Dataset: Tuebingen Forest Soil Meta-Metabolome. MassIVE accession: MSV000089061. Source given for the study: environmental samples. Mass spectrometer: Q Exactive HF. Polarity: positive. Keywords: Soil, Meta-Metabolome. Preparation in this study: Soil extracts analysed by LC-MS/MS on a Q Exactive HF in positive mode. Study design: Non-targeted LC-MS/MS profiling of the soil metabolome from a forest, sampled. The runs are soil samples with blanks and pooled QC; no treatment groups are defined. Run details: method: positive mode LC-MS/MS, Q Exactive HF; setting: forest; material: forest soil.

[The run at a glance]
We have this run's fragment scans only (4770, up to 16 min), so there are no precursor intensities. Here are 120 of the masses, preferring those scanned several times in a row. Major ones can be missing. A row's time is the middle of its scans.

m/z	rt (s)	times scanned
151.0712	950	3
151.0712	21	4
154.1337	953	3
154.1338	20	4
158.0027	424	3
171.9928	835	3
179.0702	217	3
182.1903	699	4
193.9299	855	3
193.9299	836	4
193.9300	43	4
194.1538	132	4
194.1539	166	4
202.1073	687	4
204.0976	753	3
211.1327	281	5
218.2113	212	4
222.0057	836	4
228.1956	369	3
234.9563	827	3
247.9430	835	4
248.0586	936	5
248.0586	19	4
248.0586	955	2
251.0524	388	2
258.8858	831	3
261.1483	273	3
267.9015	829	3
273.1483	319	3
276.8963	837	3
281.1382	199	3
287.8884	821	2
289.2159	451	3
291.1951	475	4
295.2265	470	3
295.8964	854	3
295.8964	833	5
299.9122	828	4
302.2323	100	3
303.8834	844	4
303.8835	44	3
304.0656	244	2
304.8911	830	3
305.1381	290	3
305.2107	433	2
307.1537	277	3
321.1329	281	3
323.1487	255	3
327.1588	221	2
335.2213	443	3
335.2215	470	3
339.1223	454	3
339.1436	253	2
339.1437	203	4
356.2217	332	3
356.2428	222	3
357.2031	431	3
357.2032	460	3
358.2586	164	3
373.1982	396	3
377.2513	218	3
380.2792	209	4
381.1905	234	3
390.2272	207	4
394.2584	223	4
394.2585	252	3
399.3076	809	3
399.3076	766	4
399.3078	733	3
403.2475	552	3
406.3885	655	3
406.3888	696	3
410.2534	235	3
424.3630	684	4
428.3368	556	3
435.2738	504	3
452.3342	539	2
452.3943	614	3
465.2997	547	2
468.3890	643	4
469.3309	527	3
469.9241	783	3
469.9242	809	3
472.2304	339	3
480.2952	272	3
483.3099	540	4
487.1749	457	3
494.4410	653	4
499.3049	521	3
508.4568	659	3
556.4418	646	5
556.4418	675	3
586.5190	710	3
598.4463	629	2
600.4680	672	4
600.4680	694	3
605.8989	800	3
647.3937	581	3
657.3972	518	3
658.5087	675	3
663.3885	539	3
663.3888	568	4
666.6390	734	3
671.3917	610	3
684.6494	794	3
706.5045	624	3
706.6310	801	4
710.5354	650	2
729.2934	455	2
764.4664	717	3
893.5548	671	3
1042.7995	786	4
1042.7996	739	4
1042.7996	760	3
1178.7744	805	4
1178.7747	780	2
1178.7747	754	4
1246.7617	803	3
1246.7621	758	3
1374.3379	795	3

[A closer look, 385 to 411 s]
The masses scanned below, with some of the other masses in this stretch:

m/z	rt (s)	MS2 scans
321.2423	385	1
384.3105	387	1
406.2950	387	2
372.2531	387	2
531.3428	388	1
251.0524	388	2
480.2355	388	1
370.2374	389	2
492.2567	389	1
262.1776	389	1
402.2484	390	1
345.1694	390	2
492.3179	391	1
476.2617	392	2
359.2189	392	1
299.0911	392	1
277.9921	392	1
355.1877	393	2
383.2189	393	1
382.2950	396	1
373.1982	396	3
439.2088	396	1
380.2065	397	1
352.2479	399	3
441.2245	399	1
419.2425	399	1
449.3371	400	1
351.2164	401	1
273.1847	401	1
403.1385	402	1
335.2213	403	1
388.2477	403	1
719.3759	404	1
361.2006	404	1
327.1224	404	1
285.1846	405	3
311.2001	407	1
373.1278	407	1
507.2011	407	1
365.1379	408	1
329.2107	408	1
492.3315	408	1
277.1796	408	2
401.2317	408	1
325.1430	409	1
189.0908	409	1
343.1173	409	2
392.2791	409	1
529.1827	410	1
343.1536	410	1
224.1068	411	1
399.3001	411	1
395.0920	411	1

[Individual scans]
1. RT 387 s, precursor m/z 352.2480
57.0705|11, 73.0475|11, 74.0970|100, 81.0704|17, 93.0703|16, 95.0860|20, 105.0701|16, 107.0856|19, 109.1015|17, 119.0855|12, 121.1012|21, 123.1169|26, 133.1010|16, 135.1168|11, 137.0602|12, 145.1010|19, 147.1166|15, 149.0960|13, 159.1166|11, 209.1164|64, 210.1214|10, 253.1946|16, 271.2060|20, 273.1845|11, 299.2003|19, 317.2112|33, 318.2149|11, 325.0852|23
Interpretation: Best ion formula, uncertain: C20H34NO4+.
Peak assignments:
m/z 317.2112 C20H29O3+ (H2O + NH3 lost)
m/z 299.2003 C20H27O2+ (2 H2O + NH3 lost)
m/z 273.1845 C18H25O2+
m/z 271.2060 C19H27O+
m/z 253.1946 C19H25+
m/z 209.1164 C12H17O3+
m/z 137.0602 C8H9O2+
m/z 123.1169 C9H15+
m/z 119.0855 C9H11+
m/z 109.1015 C8H13+
m/z 107.0856 C8H11+
m/z 105.0701 C8H9+
m/z 95.0860 C7H11+
m/z 93.0703 C7H9+
m/z 81.0704 C6H9+
m/z 57.0705 C4H9+

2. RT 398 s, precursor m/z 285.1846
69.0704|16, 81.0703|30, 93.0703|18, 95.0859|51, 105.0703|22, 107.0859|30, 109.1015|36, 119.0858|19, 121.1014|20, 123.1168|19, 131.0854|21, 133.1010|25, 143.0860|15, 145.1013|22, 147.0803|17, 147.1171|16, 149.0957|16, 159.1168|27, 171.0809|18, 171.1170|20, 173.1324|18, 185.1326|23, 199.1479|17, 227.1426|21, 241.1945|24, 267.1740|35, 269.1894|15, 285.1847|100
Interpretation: Composition C19H25O2+; not identified further.
Peak assignments:
m/z 285.1847 C19H25O2+ (precursor)
m/z 267.1740 C19H23O+ (H2O lost)
m/z 241.1945 C18H25+ (CO2 lost)
m/z 227.1426 C16H19O+ (C3H6O lost)
m/z 199.1479 C15H19+ (C4H6O2 lost)
m/z 185.1326 C14H17+
m/z 171.0809 C12H11O+
m/z 147.0803 C10H11O+
m/z 143.0860 C11H11+
m/z 123.1168 C9H15+
m/z 119.0858 C9H11+
m/z 109.1015 C8H13+
m/z 107.0859 C8H11+
m/z 105.0703 C8H9+
m/z 95.0859 C7H11+
m/z 93.0703 C7H9+
m/z 81.0703 C6H9+
m/z 69.0704 C5H9+

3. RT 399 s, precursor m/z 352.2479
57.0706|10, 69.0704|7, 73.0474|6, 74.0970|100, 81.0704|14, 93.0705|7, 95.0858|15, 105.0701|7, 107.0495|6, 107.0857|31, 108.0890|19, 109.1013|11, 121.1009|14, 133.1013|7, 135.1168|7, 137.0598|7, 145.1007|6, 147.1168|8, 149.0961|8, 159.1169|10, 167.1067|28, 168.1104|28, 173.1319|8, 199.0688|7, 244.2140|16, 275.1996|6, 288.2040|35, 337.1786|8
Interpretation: Composition C20H34NO4+; not identified further.
Peak assignments:
m/z 167.1067 C10H15O2+
m/z 137.0598 C8H9O2+
m/z 109.1013 C8H13+
m/z 107.0857 C8H11+
m/z 107.0495 C7H7O+
m/z 105.0701 C8H9+
m/z 95.0858 C7H11+
m/z 93.0705 C7H9+
m/z 81.0704 C6H9+
m/z 69.0704 C5H9+
m/z 57.0706 C4H9+

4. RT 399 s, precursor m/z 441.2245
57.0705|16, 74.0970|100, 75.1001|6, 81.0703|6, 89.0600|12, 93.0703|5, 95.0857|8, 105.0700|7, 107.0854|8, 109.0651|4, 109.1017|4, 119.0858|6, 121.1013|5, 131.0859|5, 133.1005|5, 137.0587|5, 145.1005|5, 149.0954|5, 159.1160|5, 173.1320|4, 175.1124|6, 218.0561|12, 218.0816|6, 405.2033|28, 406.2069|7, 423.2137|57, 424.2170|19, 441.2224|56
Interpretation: Best ion formula, uncertain: C24H34NaO6+. This scan alone may not settle the call.

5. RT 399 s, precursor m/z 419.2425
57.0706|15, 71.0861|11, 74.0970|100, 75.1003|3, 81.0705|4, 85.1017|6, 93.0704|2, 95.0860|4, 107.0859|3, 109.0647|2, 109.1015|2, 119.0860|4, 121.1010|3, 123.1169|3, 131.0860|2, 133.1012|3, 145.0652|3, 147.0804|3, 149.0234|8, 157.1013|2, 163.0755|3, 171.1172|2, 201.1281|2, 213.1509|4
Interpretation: Ion C24H35O6+, likely [M+H]+ of C24H34O6; structure open. Much of the strong signal is not assigned to this ion.

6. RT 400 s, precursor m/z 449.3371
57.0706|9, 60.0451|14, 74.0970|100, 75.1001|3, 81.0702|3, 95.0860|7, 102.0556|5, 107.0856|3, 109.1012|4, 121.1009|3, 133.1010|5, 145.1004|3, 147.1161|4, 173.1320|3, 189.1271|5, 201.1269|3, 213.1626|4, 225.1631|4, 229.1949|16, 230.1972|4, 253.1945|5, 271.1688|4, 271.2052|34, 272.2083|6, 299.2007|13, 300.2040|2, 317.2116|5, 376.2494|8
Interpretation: Best ion formula, uncertain: C26H45N2O4+. Another ion of the same compound would help confirm this.
Peak assignments:
m/z 376.2494 C22H34NO4+ (C4H11N lost)
m/z 317.2116 C20H29O3+
m/z 271.2052 C19H27O+
m/z 229.1949 C17H25+
m/z 189.1271 C13H17O+
m/z 109.1012 C8H13+
m/z 102.0556 C4H8NO2+
m/z 95.0860 C7H11+
m/z 74.0970 C4H12N+
m/z 60.0451 C2H6NO+
m/z 57.0706 C4H9+

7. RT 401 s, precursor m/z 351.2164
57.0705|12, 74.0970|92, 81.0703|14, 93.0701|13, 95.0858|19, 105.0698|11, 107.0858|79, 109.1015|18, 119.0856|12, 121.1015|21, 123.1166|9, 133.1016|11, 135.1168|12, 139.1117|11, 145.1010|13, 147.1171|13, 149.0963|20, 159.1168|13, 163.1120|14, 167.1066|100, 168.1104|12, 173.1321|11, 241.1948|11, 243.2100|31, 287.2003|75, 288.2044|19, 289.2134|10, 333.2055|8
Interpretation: Ion C20H31O5+, likely [M+H]+ of C20H30O5; structure open.
Peak assignments:
m/z 333.2055 C20H29O4+ (H2O lost)
m/z 287.2003 C19H27O2+ (CH2O2 + H2O lost)
m/z 243.2100 C18H27+
m/z 241.1948 C18H25+
m/z 167.1066 C10H15O2+
m/z 163.1120 C11H15O+
m/z 139.1117 C9H15O+
m/z 123.1166 C9H15+
m/z 119.0856 C9H11+
m/z 109.1015 C8H13+
m/z 107.0858 C8H11+
m/z 105.0698 C8H9+
m/z 95.0858 C7H11+
m/z 93.0701 C7H9+
m/z 81.0703 C6H9+
m/z 57.0705 C4H9+

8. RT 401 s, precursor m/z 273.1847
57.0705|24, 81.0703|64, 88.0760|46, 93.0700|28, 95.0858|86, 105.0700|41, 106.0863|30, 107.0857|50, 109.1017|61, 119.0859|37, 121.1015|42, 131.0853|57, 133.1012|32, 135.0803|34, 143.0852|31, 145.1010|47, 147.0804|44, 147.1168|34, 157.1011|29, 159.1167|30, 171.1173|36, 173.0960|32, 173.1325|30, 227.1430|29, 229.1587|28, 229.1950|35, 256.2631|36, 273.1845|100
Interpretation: Losses from the precursor: CO2 to 229.1950, C2H6O to 227.1430. Fragments with one fitting formula: 157.1011 C12H13+, 143.0852 C11H11+, 135.0803 C9H11O+, 119.0859 C9H11+, 107.0857 C8H11+, 105.0700 C8H9+, 95.0858 C7H11+, 93.0700 C7H9+, 81.0703 C6H9+.

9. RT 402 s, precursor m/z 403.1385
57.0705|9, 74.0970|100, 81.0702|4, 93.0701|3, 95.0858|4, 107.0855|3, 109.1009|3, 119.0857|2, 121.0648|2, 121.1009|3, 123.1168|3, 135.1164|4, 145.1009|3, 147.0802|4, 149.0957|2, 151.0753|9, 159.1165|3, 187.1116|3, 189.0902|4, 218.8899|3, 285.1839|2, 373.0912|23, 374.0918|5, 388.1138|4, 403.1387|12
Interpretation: Best ion formula, uncertain: C21H23O8+. This spectrum alone may not be enough to confirm it. Much of the strong signal is not assigned to this ion.

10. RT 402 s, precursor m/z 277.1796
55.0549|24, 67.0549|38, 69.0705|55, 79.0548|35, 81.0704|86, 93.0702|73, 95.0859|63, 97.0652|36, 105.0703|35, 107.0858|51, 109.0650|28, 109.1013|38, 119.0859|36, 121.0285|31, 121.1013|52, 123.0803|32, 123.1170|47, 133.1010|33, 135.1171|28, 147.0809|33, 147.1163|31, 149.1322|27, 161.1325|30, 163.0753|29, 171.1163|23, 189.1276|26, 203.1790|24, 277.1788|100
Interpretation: Composition C17H25O3+; not identified further. This scan alone may not settle the call.
Peak assignments:
m/z 277.1788 C17H25O3+ (precursor)
m/z 203.1790 C15H23+ (C2H2O3 lost)
m/z 189.1276 C13H17O+ (C4H8O2 lost)
m/z 163.0753 C10H11O2+
m/z 161.1325 C12H17+
m/z 149.1322 C11H17+
m/z 147.0809 C10H11O+
m/z 123.1170 C9H15+
m/z 123.0803 C8H11O+
m/z 121.0285 C7H5O2+
m/z 119.0859 C9H11+
m/z 109.1013 C8H13+
m/z 109.0650 C7H9O+
m/z 107.0858 C8H11+
m/z 105.0703 C8H9+
m/z 97.0652 C6H9O+
m/z 95.0859 C7H11+
m/z 93.0702 C7H9+
m/z 81.0704 C6H9+
m/z 79.0548 C6H7+
m/z 69.0705 C5H9+
m/z 67.0549 C5H7+
m/z 55.0549 C4H7+

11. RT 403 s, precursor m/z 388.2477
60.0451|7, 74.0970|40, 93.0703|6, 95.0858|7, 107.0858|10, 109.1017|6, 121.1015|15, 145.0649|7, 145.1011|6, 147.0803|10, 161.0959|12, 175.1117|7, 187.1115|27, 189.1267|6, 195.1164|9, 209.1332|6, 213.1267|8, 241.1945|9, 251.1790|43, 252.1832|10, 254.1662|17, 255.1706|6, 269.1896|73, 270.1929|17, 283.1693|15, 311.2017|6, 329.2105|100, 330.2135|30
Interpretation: Best ion formula, uncertain: C23H34NO4+.
Peak assignments:
m/z 329.2105 C21H29O3+ (C2H5NO lost)
m/z 311.2017 C21H27O2+ (C2H7NO2 lost)
m/z 283.1693 C19H23O2+
m/z 269.1896 C19H25O+
m/z 254.1662 C18H22O+•
m/z 251.1790 C19H23+
m/z 241.1945 C18H25+
m/z 213.1267 C15H17O+
m/z 209.1332 C16H17+
m/z 195.1164 C15H15+
m/z 189.1267 C13H17O+
m/z 187.1115 C13H15O+
m/z 175.1117 C12H15O+
m/z 161.0959 C11H13O+
m/z 147.0803 C10H11O+
m/z 145.0649 C10H9O+
m/z 109.1017 C8H13+
m/z 107.0858 C8H11+
m/z 95.0858 C7H11+
m/z 93.0703 C7H9+
m/z 74.0970 C4H12N+
m/z 60.0451 C2H6NO+

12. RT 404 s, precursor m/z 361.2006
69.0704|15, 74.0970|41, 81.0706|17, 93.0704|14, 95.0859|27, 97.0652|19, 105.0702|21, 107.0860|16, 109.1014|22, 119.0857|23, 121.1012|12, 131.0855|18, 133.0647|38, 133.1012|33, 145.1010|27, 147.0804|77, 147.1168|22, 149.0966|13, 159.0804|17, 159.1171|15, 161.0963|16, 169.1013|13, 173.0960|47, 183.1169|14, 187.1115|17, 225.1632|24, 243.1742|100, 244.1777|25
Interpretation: Ion C21H29O5+, likely [M+H]+ of C21H28O5; structure open.
Peak assignments:
m/z 243.1742 C17H23O+
m/z 225.1632 C17H21+
m/z 187.1115 C13H15O+
m/z 183.1169 C14H15+
m/z 173.0960 C12H13O+
m/z 169.1013 C13H13+
m/z 161.0963 C11H13O+
m/z 159.0804 C11H11O+
m/z 147.0804 C10H11O+
m/z 133.0647 C9H9O+
m/z 119.0857 C9H11+
m/z 109.1014 C8H13+
m/z 107.0860 C8H11+
m/z 105.0702 C8H9+
m/z 97.0652 C6H9O+
m/z 95.0859 C7H11+
m/z 93.0704 C7H9+
m/z 81.0706 C6H9+
m/z 69.0704 C5H9+

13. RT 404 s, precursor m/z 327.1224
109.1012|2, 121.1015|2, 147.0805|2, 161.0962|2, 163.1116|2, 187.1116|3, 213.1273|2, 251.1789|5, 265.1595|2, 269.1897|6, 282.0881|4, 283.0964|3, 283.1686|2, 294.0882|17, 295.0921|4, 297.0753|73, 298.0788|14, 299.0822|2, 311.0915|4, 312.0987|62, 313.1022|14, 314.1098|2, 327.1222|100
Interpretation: Composition C19H19O5+; not identified further.
Peak assignments:
m/z 327.1222 C19H19O5+ (precursor)
m/z 312.0987 C18H16O5+•
m/z 311.0915 C18H15O5+ (CH4 lost)
m/z 297.0753 C17H13O5+ (C2H6 lost)
m/z 294.0882 C18H14O4+•
m/z 187.1116 C13H15O+

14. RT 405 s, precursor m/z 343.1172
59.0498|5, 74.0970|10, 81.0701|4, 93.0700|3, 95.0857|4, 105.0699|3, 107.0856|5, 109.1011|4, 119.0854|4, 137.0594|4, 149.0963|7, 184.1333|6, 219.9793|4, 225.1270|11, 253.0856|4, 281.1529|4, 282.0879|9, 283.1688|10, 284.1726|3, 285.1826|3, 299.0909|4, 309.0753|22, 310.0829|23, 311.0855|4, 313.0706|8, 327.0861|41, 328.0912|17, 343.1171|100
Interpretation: Ion C19H19O6+, likely [M+H]+ of C19H18O6; structure open.
Chance of each structure for C19H18O6 [M+H]+:
zapotin, COc1cccc(OC)c1-c1cc(=O)c2c(OC)c(OC)ccc2o1, p=0.20
something else, p=0.80
Peak assignments:
m/z 343.1171 C19H19O6+ (precursor)
m/z 327.0861 C18H15O6+ (CH4 lost)
m/z 313.0706 C17H13O6+ (C2H6 lost)
m/z 310.0829 C18H14O5+•
m/z 309.0753 C18H13O5+
m/z 299.0909 C17H15O5+ (C2H4O lost)
m/z 282.0879 C17H14O4+•
m/z 253.0856 C16H13O3+ (C3H6O3 lost)
m/z 225.1270 C16H17O+
m/z 137.0594 C8H9O2+
m/z 119.0854 C9H11+
m/z 109.1011 C8H13+
m/z 107.0856 C8H11+
m/z 105.0699 C8H9+
m/z 95.0857 C7H11+
m/z 93.0700 C7H9+
m/z 81.0701 C6H9+
m/z 59.0498 C3H7O+

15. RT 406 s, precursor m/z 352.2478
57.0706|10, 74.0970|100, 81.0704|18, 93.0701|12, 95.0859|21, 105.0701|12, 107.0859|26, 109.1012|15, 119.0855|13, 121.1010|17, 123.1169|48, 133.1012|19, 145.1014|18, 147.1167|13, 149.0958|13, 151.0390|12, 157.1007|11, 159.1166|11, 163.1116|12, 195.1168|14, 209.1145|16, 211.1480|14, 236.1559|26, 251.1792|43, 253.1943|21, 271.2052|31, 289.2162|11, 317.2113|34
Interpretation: Composition C20H34NO4+; not identified further.
Peak assignments:
m/z 317.2113 C20H29O3+ (H2O + NH3 lost)
m/z 289.2162 C19H29O2+ (CH5NO2 lost)
m/z 271.2052 C19H27O+
m/z 253.1943 C19H25+
m/z 251.1792 C19H23+
m/z 236.1559 C18H20+•
m/z 163.1116 C11H15O+
m/z 157.1007 C12H13+
m/z 151.0390 C8H7O3+
m/z 123.1169 C9H15+
m/z 119.0855 C9H11+
m/z 109.1012 C8H13+
m/z 107.0859 C8H11+
m/z 105.0701 C8H9+
m/z 95.0859 C7H11+
m/z 93.0701 C7H9+
m/z 81.0704 C6H9+
m/z 57.0706 C4H9+

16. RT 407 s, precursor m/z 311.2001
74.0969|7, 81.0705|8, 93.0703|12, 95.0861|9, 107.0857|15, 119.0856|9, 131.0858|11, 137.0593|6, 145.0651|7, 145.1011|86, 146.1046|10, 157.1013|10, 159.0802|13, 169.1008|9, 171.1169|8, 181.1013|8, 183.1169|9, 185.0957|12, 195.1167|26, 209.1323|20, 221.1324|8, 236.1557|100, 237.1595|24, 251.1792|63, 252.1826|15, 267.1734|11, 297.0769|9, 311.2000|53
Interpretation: Composition C21H27O2+; not identified further.
Chance of each structure:
Methyl 7,15-dihydroxydehydroabietate, COC(=O)C1(C)CCCC2(C)c3ccc(C(C)(C)O)cc3C(O)CC12 as [M+H-2H2O]+, p=0.14
COC(=O)C1(C)CCCC2(C)C1=CC(O)c1cc(C(C)C)ccc12 as [M+H-H2O]+, p=0.14
something else, p=0.72
Peak assignments:
m/z 311.2000 C21H27O2+ (precursor)
m/z 251.1792 C19H23+ (C2H4O2 lost)
m/z 236.1557 C18H20+•
m/z 221.1324 C17H17+ (C4H10O2 lost)
m/z 209.1323 C16H17+
m/z 195.1167 C15H15+
m/z 185.0957 C13H13O+
m/z 183.1169 C14H15+
m/z 181.1013 C14H13+
m/z 169.1008 C13H13+
m/z 159.0802 C11H11O+
m/z 157.1013 C12H13+
m/z 145.0651 C10H9O+
m/z 137.0593 C8H9O2+
m/z 119.0856 C9H11+
m/z 107.0857 C8H11+
m/z 95.0861 C7H11+
m/z 93.0703 C7H9+
m/z 81.0705 C6H9+

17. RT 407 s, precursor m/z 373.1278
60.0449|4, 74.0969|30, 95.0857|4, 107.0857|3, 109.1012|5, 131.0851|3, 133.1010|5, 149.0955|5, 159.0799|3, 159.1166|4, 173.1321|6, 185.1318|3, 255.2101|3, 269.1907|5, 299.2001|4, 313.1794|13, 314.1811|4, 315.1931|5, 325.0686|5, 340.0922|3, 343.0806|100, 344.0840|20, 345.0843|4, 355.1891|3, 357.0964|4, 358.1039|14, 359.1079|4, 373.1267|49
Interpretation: Ion C20H21O7+, likely [M+H]+ of C20H20O7; structure open.
Peak assignments:
m/z 373.1267 C20H21O7+ (precursor)
m/z 358.1039 C19H18O7+•
m/z 343.0806 C18H15O7+ (C2H6 lost)
m/z 109.1012 C8H13+

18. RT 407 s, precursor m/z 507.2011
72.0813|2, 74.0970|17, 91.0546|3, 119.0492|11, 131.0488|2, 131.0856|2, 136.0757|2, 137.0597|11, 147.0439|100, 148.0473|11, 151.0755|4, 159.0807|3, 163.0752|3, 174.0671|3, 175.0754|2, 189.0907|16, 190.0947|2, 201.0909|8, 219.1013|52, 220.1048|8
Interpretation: [M+H]+ of Lariciresinol p-coumarate (C29H30O8); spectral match. COc1cc(CC2COC(c3ccc(O)c(OC)c3)C2COC(=O)C=Cc2ccc(O)cc2)ccc1O. (Lignans, neolignans and related compounds > Furanoid lignans).
Peak assignments:
m/z 219.1013 C13H15O3+
m/z 201.0909 C13H13O2+
m/z 189.0907 C12H13O2+
m/z 163.0752 C10H11O2+
m/z 159.0807 C11H11O+
m/z 151.0755 C9H11O2+
m/z 147.0439 C9H7O2+ coumaroyl acylium
m/z 137.0597 C8H9O2+ (*Cc1ccc(O)c(OC)c1)
m/z 131.0488 C9H7O+
m/z 119.0492 C8H7O+ (*C=Cc1ccc(O)cc1)
m/z 91.0546 C7H7+ benzyl/tropylium

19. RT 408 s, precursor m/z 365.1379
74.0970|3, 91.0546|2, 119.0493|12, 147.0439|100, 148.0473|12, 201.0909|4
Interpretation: Best ion formula, uncertain: C22H21O5+.
Peak assignments:
m/z 147.0439 C9H7O2+
m/z 119.0493 C8H7O+

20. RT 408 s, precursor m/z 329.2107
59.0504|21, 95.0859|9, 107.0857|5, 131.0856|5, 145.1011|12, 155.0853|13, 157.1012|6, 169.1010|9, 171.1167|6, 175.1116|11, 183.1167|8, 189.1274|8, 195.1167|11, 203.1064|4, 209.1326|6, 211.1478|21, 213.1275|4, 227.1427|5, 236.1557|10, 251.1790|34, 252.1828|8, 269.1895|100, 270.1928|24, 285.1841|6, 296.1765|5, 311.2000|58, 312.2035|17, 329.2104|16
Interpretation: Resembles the [M+H-H2O]+ spectrum of 9-hydroxy-7-(2-hydroxypropan-2-yl)-1,4a-dimethyl-2,3,4,9,10,10a-hexahydrophenanthrene-1-carboxylic acid (CC(C)(O)c1ccc2c(c1)C(O)CC1C(C)(C(=O)O)CCCC21C, m/z 315.1955); the precursor differs by +CH2. (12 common, 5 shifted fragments) That gives C21H29O3+. The formula is firmer than the structure.
Peak assignments:
m/z 329.2104 C21H29O3+ (precursor)
m/z 311.2000 C21H27O2+ (H2O lost)
m/z 269.1895 C19H25O+ (C2H4O2 lost)
m/z 251.1790 C19H23+ (C2H6O3 lost)
m/z 211.1478 C16H19+
m/z 209.1326 C16H17+
m/z 195.1167 C15H15+
m/z 189.1274 C13H17O+
m/z 183.1167 C14H15+
m/z 175.1116 C12H15O+
m/z 169.1010 C13H13+
m/z 157.1012 C12H13+
m/z 155.0853 C12H11+
m/z 95.0859 C7H11+

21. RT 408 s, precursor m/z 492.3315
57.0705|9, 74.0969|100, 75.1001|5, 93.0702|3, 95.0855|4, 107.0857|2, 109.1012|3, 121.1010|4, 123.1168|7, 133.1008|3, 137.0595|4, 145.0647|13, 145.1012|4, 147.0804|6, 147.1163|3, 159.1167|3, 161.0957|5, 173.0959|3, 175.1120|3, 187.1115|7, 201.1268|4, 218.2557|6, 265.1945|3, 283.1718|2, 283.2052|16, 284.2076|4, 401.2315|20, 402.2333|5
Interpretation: Composition C28H46NO6+; not identified further.
Peak assignments:
m/z 283.2052 C20H27O+
m/z 201.1268 C14H17O+
m/z 187.1115 C13H15O+
m/z 161.0957 C11H13O+
m/z 147.0804 C10H11O+
m/z 145.0647 C10H9O+
m/z 123.1168 C9H15+
m/z 95.0855 C7H11+
m/z 57.0705 C4H9+

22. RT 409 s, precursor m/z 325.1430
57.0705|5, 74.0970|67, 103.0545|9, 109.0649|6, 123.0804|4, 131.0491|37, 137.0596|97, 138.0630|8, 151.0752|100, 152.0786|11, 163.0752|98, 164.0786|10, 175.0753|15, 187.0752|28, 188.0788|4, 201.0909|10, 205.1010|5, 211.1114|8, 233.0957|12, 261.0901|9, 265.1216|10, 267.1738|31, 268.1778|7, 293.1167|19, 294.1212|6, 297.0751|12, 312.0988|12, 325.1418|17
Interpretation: Composition C20H21O4+; not identified further.
Peak assignments:
m/z 325.1418 C20H21O4+ (precursor)
m/z 293.1167 C19H17O3+ (CH4O lost)
m/z 265.1216 C18H17O2+ (C2H4O2 lost)
m/z 233.0957 C17H13O+ (C3H8O3 lost)
m/z 211.1114 C15H15O+
m/z 205.1010 C16H13+
m/z 201.0909 C13H13O2+
m/z 187.0752 C12H11O2+
m/z 175.0753 C11H11O2+
m/z 163.0752 C10H11O2+
m/z 151.0752 C9H11O2+
m/z 137.0596 C8H9O2+
m/z 131.0491 C9H7O+
m/z 123.0804 C8H11O+
m/z 109.0649 C7H9O+
m/z 103.0545 C8H7+
m/z 57.0705 C4H9+

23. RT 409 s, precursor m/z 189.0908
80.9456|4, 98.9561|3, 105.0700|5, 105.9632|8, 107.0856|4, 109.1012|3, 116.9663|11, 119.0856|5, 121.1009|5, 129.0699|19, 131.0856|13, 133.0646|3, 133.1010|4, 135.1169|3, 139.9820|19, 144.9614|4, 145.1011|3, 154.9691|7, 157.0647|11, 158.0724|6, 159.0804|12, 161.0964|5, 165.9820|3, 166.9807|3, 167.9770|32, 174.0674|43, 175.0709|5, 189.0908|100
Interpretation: Composition C12H13O2+; not identified further.
Peak assignments:
m/z 189.0908 C12H13O2+ (precursor)
m/z 174.0674 C11H10O2+•
m/z 161.0964 C11H13O+ (CO lost)
m/z 159.0804 C11H11O+ (CH2O lost)
m/z 158.0724 C11H10O+•
m/z 157.0647 C11H9O+ (CH4O lost)
m/z 133.0646 C9H9O+ (C3H4O lost)
m/z 129.0699 C10H9+ (C2H4O2 lost)
m/z 119.0856 C9H11+ (C3H2O2 lost)
m/z 107.0856 C8H11+ (C4H2O2 lost)
m/z 105.0700 C8H9+ (C4H4O2 lost)

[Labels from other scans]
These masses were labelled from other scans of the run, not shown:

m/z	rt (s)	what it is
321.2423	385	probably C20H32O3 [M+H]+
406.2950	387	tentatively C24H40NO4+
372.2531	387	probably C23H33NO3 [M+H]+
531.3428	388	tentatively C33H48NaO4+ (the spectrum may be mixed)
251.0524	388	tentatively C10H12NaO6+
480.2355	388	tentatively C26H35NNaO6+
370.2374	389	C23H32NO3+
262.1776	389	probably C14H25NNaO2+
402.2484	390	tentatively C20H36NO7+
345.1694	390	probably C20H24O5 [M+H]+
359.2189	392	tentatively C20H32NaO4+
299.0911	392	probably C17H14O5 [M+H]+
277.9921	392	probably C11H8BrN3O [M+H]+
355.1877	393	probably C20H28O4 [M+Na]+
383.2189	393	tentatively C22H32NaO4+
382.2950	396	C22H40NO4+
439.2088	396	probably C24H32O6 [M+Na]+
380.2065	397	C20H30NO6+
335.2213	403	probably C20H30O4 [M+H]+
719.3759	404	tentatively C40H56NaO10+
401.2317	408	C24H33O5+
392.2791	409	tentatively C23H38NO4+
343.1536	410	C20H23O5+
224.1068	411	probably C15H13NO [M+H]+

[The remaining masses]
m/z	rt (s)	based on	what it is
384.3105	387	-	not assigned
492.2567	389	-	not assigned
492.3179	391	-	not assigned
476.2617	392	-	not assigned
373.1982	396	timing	probably [M+Na]+ of the molecule that gives 351.2164 (C20H30O5)
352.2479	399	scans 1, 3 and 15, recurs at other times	tentatively C20H34NO4+ (perhaps background, or a peak's tail)
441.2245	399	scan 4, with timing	probably [M+Na]+ of the molecule that gives 419.2425 (C24H34O6)
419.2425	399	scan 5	probably C24H34O6 [M+H]+ (the spectrum may be mixed)
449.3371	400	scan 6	tentatively C26H45N2O4+
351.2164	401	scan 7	probably C20H30O5 [M+H]+
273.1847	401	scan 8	not assigned
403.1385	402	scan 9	tentatively C21H23O8+ (the spectrum may be mixed)
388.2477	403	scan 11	tentatively C23H34NO4+
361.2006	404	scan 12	probably C21H28O5 [M+H]+
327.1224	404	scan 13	C19H19O5+
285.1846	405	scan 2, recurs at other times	C19H25O2+ (perhaps background, or a peak's tail)
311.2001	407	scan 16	C21H27O2+
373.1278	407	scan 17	probably C20H20O7 [M+H]+
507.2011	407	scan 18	putatively Lariciresinol p-coumarate, C29H30O8 [M+H]+
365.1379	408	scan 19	tentatively C22H21O5+
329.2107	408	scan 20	C21H29O3+
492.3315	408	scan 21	C28H46NO6+
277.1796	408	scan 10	probably C17H25O3+
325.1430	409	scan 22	C20H21O4+
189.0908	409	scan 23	C12H13O2+
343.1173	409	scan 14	probably C19H18O6 [M+H]+
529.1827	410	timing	probably [M+Na]+ of the molecule that gives 507.2011 (putatively Lariciresinol p-coumarate)
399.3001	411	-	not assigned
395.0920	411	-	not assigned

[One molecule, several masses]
- At 399 s, 2 masses probably come from one molecule, C24H34O6: 419.2425 [M+H]+ and 441.2245 [M+Na]+.
- At 401 s, 2 masses probably come from one molecule, C20H30O5: 351.2164 [M+H]+ and 373.1982 [M+Na]+.
- At 407 s, 2 masses probably come from one molecule, putatively Lariciresinol p-coumarate (C29H30O8): 507.2011 [M+H]+ and 529.1827 [M+Na]+.